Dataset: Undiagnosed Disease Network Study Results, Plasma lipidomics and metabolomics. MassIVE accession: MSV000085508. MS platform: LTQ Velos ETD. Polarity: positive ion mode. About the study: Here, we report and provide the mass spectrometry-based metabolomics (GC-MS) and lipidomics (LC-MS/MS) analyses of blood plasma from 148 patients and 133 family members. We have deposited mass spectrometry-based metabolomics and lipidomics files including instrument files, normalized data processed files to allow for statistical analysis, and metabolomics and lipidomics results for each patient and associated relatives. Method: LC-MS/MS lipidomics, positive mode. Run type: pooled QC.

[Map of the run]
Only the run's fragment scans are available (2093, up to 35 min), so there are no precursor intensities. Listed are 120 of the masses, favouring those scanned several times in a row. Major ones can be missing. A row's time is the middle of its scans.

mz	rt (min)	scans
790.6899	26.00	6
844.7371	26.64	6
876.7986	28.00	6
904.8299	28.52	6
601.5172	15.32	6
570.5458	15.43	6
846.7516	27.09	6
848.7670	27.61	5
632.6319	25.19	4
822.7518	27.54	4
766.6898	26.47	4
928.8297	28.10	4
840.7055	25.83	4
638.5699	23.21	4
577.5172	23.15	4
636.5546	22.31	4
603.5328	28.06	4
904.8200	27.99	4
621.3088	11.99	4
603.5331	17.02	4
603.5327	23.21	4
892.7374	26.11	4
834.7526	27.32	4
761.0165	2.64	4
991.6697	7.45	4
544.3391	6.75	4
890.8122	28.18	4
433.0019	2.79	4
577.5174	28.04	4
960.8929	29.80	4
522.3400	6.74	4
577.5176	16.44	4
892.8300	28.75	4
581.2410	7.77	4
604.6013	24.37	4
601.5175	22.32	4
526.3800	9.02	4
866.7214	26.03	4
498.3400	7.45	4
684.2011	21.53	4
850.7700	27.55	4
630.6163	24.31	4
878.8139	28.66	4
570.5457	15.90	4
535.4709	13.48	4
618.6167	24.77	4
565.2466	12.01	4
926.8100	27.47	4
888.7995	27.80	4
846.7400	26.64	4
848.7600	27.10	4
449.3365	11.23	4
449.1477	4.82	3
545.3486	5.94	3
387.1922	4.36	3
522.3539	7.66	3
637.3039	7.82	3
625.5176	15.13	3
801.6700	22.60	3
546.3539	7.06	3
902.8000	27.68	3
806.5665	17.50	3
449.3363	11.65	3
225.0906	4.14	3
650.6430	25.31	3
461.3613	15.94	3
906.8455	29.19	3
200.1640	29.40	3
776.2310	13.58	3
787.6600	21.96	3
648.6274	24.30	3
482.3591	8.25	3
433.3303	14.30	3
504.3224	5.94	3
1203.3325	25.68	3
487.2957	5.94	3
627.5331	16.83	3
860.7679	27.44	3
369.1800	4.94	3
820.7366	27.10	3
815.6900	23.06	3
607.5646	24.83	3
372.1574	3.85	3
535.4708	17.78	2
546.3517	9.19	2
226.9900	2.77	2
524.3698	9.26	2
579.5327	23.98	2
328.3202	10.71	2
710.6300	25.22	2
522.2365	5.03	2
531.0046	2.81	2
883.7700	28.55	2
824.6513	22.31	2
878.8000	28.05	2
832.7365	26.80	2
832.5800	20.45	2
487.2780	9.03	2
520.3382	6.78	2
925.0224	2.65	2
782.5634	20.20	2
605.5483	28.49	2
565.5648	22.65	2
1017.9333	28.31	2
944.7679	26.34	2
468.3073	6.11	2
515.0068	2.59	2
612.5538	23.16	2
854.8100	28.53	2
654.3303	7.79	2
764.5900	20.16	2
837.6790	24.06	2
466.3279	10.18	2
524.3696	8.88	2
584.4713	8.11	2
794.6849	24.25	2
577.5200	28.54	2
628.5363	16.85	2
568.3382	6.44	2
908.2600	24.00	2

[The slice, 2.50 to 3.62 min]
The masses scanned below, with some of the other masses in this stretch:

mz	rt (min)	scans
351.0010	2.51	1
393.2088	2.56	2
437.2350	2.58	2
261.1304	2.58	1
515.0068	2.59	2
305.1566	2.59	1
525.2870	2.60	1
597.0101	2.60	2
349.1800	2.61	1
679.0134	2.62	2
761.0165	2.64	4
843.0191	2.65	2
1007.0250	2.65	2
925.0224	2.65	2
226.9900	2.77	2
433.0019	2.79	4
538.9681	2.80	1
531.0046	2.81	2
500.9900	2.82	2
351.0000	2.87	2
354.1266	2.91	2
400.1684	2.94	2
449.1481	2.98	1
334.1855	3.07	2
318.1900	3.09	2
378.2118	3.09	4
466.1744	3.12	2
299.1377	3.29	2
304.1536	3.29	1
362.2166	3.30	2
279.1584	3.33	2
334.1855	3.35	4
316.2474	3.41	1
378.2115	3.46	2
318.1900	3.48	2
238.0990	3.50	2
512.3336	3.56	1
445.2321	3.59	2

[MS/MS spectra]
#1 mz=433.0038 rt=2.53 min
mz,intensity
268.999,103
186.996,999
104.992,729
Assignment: Reads as salt cluster ion (C10H15O10Na6+). Confidence 0.87.

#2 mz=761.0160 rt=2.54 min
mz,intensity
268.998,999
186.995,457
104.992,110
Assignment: Reads as salt cluster ion (C18H27O18Na10+). Confidence 0.85.

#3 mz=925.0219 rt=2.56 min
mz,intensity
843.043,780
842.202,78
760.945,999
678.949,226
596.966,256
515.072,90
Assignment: Reads as salt cluster ion (C22H33O22Na12+). A better scan would help confirm this. Confidence 0.78.

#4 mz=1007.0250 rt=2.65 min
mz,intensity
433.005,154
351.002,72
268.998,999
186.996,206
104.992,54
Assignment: Reads as salt cluster ion (C24H36O24Na13+). Confidence 0.54.

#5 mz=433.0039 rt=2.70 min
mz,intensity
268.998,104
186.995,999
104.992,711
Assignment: Reads as salt cluster ion (C10H15O10Na6+). Confidence 0.87.

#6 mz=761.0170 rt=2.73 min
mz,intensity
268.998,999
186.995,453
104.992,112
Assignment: Reads as salt cluster ion (C18H27O18Na10+). Confidence 0.85.

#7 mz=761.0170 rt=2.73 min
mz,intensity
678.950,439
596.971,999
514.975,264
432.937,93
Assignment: Reads as salt cluster ion (C18H27O18Na10+). A better scan would help confirm this. Confidence 0.84.

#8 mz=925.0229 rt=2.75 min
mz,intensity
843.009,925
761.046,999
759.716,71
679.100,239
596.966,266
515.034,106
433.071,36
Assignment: Reads as salt cluster ion (C22H33O22Na12+). A better scan would help confirm this. Confidence 0.82.

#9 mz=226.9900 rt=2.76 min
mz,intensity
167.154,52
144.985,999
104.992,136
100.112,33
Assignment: Likely inorganic or metal-containing ion. Confidence 0.80.

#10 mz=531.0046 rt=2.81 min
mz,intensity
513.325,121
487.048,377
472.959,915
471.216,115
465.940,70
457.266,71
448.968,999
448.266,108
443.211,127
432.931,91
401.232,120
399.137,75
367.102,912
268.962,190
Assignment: Likely inorganic or metal-containing ion. A better scan would help confirm this. Confidence 0.78.

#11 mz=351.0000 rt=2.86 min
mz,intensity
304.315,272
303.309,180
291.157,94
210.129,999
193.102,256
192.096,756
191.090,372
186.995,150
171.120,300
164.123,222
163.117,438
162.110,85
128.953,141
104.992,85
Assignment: Reads as salt cluster ion (C8H12O8Na5+). A better scan would help confirm this. Confidence 0.94.

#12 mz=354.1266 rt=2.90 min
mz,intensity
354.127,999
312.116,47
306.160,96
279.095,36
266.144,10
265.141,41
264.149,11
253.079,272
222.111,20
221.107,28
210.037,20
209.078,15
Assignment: Ion C19H20N3O2S+, likely [M+H]+ of C19H19N3O2S; structure open. Confidence 0.96. Likely class: Benzothiazepines.
Peak formulas, by exact mass: 354.127: precursor; 312.116: C17H18N3OS+; 306.160: C19H20N3O+; 279.095: C17H15N2S+; 253.079: C15H13N2S+; 221.107: C15H13N2+; 210.037: C13H8NS+
Candidates for C19H19N3O2S [M+H]+, with the chance of each: O=C(O)CN1CCN(C2=Nc3ccccc3Sc3ccccc32)CC1 (in silico): 0.22; something else: 0.78

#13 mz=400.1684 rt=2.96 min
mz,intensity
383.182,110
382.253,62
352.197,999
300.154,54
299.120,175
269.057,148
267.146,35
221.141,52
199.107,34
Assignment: Composition C21H26N3O3S+; not identified further. A better scan would help confirm this. Some main peaks are unassigned, so the spectrum may be mixed.

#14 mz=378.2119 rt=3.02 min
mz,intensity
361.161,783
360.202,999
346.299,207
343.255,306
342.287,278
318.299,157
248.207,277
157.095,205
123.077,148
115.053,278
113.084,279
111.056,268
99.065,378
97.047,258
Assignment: Precursor loses H2O to 360.202. Small ions: 111.056 C5H7N2O+.

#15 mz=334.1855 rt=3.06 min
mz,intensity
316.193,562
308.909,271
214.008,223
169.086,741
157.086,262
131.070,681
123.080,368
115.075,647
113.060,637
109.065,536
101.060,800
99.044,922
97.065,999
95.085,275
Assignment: Ion C15H28NO7+, likely [M+NH4]+ of C15H24O7; structure open. A better scan would help confirm this. Confidence 0.75.
Peak formulas, by exact mass: 169.086: C9H13O3+; 157.086: C8H13O3+; 131.070: C6H11O3+; 123.080: C8H11O+; 115.075: C6H11O2+; 113.060: C6H9O2+; 109.065: C7H9O+; 101.060: C5H9O2+; 99.044: C5H7O2+; 97.065: C6H9O+; 95.085: C7H11+

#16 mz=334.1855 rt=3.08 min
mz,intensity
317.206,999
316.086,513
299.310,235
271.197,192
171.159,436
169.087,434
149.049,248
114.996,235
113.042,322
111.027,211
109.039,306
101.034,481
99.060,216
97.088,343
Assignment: Composition C15H28NO7+; not identified further. A better scan would help confirm this. Some main peaks are unassigned, so the spectrum may be mixed.

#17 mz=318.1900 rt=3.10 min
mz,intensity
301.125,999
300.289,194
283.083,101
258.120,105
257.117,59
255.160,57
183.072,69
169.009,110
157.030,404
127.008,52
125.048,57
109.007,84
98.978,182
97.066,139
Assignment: Composition C15H28NO6+; not identified further. A better scan would help confirm this. Some main peaks are unassigned, so the spectrum may be mixed.

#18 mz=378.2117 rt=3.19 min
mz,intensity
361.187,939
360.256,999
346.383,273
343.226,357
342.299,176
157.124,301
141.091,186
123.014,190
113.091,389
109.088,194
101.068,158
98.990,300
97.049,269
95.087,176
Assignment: Best ion formula, uncertain: C17H32NO8+. A better scan would help confirm this. Some main peaks are unassigned, so the spectrum may be mixed.

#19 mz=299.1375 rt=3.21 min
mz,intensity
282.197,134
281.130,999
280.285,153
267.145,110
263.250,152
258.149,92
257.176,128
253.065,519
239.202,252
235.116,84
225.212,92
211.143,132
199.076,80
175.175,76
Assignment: Best ion formula, uncertain: C17H19N2O3+. A better scan would help confirm this. Some main peaks are unassigned, so the spectrum may be mixed.

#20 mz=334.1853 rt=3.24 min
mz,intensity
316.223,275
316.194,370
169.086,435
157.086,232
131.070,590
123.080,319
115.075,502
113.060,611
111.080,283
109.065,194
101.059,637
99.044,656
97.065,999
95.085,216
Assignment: Ion C15H28NO7+, likely [M+NH4]+ of C15H24O7; structure open. A better scan would help confirm this. Confidence 0.75.
Peak formulas, by exact mass: 169.086: C9H13O3+; 157.086: C8H13O3+; 131.070: C6H11O3+; 123.080: C8H11O+; 115.075: C6H11O2+; 113.060: C6H9O2+; 111.080: C7H11O+; 109.065: C7H9O+; 101.059: C5H9O2+; 99.044: C5H7O2+; 97.065: C6H9O+; 95.085: C7H11+

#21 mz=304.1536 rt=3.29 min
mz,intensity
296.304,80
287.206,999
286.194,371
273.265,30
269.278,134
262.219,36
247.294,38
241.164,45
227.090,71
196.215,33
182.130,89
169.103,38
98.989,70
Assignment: Best ion formula, uncertain: C17H22NO4+. Some main peaks are unassigned, so the spectrum may be mixed.

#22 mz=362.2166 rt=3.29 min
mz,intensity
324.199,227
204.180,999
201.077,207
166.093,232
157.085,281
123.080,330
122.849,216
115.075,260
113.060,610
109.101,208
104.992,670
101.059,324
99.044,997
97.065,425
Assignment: Ion C17H32NO7+, likely [M+NH4]+ of C17H28O7; structure open. A better scan would help confirm this. Confidence 0.75.
Peak formulas, by exact mass: 157.085: C8H13O3+; 123.080: C8H11O+; 115.075: C6H11O2+; 113.060: C6H9O2+; 109.101: C8H13+; 101.059: C5H9O2+; 99.044: C5H7O2+; 97.065: C6H9O+

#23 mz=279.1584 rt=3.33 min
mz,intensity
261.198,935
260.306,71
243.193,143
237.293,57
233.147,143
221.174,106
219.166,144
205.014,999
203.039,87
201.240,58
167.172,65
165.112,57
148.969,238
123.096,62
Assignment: Composition C16H23O4+; not identified further. A better scan would help confirm this. Some main peaks are unassigned, so the spectrum may be mixed.

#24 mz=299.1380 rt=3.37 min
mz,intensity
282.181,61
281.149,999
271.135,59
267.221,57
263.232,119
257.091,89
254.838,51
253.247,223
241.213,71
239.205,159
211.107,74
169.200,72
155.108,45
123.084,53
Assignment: Best ion formula, uncertain: C17H19N2O3+. A better scan would help confirm this. Some main peaks are unassigned, so the spectrum may be mixed.

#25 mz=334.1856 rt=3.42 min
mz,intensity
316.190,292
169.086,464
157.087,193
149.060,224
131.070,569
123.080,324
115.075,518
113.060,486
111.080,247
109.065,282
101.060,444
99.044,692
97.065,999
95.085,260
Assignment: Ion C15H28NO7+, likely [M+NH4]+ of C15H24O7; structure open. A better scan would help confirm this. Confidence 0.75.
Peak formulas, by exact mass: 169.086: C9H13O3+; 157.087: C8H13O3+; 149.060: C9H9O2+; 131.070: C6H11O3+; 123.080: C8H11O+; 115.075: C6H11O2+; 113.060: C6H9O2+; 111.080: C7H11O+; 109.065: C7H9O+; 101.060: C5H9O2+; 99.044: C5H7O2+; 97.065: C6H9O+; 95.085: C7H11+

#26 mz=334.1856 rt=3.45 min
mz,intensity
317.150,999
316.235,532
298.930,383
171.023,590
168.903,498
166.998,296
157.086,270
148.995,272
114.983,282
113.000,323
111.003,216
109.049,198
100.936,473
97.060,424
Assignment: Composition C15H28NO7+; not identified further. A better scan would help confirm this. Some main peaks are unassigned, so the spectrum may be mixed.

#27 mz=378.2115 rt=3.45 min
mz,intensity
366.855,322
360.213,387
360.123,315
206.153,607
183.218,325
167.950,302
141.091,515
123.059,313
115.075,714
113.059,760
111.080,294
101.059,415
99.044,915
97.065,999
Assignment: Best ion formula, uncertain: C17H32NO8+. A better scan would help confirm this. Confidence 0.79.
Peak formulas, by exact mass: 206.153: C13H20NO+; 141.091: C8H13O2+; 115.075: C6H11O2+; 113.059: C6H9O2+; 111.080: C7H11O+; 101.059: C5H9O2+; 99.044: C5H7O2+; 97.065: C6H9O+
Candidates for C17H28O8 [M+NH4]+, with the chance of each: CC(=O)OCC1OC(OCCCCC(=O)O)C(C)C(C)C1OC(C)=O: 0.07; CC(=O)OCC1OC(OCCCCC(=O)O)C(OC(C)=O)C(C)C1C: 0.05; something else: 0.88

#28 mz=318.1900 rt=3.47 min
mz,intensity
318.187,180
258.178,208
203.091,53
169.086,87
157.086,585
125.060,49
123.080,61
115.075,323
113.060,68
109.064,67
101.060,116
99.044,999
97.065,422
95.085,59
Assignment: Ion C15H28NO6+, likely [M+NH4]+ of C15H24O6; structure open. Confidence 0.92.
Peak formulas, by exact mass: 318.187: precursor; 203.091: C9H15O5+; 169.086: C9H13O3+; 157.086: C8H13O3+; 125.060: C7H9O2+; 123.080: C8H11O+; 115.075: C6H11O2+; 113.060: C6H9O2+; 109.064: C7H9O+; 101.060: C5H9O2+; 99.044: C5H7O2+; 97.065: C6H9O+; 95.085: C7H11+

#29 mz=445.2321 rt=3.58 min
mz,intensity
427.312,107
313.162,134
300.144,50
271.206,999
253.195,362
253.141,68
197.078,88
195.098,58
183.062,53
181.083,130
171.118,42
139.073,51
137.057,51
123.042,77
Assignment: Best ion formula, uncertain: C24H33N2O6+. A better scan would help confirm this. Confidence 0.78.
Peak formulas, by exact mass: 300.144: C14H22NO6+; 271.206: C19H27O+; 253.195: C19H25+; 195.098: C6H15N2O5+; 181.083: C5H13N2O5+; 171.118: C13H15+; 137.057: C3H9N2O4+

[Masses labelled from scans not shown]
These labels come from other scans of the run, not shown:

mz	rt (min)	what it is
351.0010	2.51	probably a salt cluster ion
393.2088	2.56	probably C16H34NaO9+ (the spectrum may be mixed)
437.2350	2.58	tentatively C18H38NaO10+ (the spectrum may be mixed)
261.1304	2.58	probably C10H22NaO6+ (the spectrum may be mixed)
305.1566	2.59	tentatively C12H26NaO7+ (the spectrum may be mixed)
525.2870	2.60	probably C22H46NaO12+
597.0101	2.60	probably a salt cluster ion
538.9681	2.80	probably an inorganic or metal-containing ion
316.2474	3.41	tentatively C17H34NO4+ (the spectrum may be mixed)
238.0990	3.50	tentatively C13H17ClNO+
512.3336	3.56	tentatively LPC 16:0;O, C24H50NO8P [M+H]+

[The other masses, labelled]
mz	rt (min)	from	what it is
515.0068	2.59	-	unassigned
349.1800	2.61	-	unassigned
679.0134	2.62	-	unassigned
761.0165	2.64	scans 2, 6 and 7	probably a salt cluster ion
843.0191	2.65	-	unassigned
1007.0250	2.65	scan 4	probably a salt cluster ion
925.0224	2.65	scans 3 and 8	probably a salt cluster ion
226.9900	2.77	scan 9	probably an inorganic or metal-containing ion
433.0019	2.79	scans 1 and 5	probably a salt cluster ion
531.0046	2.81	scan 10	probably an inorganic or metal-containing ion
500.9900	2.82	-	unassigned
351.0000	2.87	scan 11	probably a salt cluster ion
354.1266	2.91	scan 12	probably C19H19N3O2S [M+H]+
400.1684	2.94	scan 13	probably C21H26N3O3S+ (the spectrum may be mixed)
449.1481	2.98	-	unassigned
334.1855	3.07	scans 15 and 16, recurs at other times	probably C15H24O7 [M+NH4]+ (perhaps background, or a peak's tail)
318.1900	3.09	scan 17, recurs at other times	probably C15H28NO6+ (the spectrum may be mixed) (perhaps background, or a peak's tail)
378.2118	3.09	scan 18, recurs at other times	tentatively C17H32NO8+ (the spectrum may be mixed) (perhaps background, or a peak's tail)
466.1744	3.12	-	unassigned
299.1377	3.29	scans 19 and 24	tentatively C17H19N2O3+ (the spectrum may be mixed)
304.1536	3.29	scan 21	tentatively C17H22NO4+ (the spectrum may be mixed)
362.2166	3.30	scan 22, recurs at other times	probably C17H28O7 [M+NH4]+ (perhaps background, or a peak's tail)
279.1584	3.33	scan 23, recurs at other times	probably C16H23O4+ (the spectrum may be mixed) (perhaps background, or a peak's tail)
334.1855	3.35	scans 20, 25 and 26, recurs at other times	probably C15H24O7 [M+NH4]+ (perhaps background, or a peak's tail)
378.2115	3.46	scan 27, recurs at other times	tentatively C17H32NO8+ (perhaps background, or a peak's tail)
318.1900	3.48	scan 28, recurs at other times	probably C15H24O6 [M+NH4]+ (perhaps background, or a peak's tail)
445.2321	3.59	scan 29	tentatively C24H33N2O6+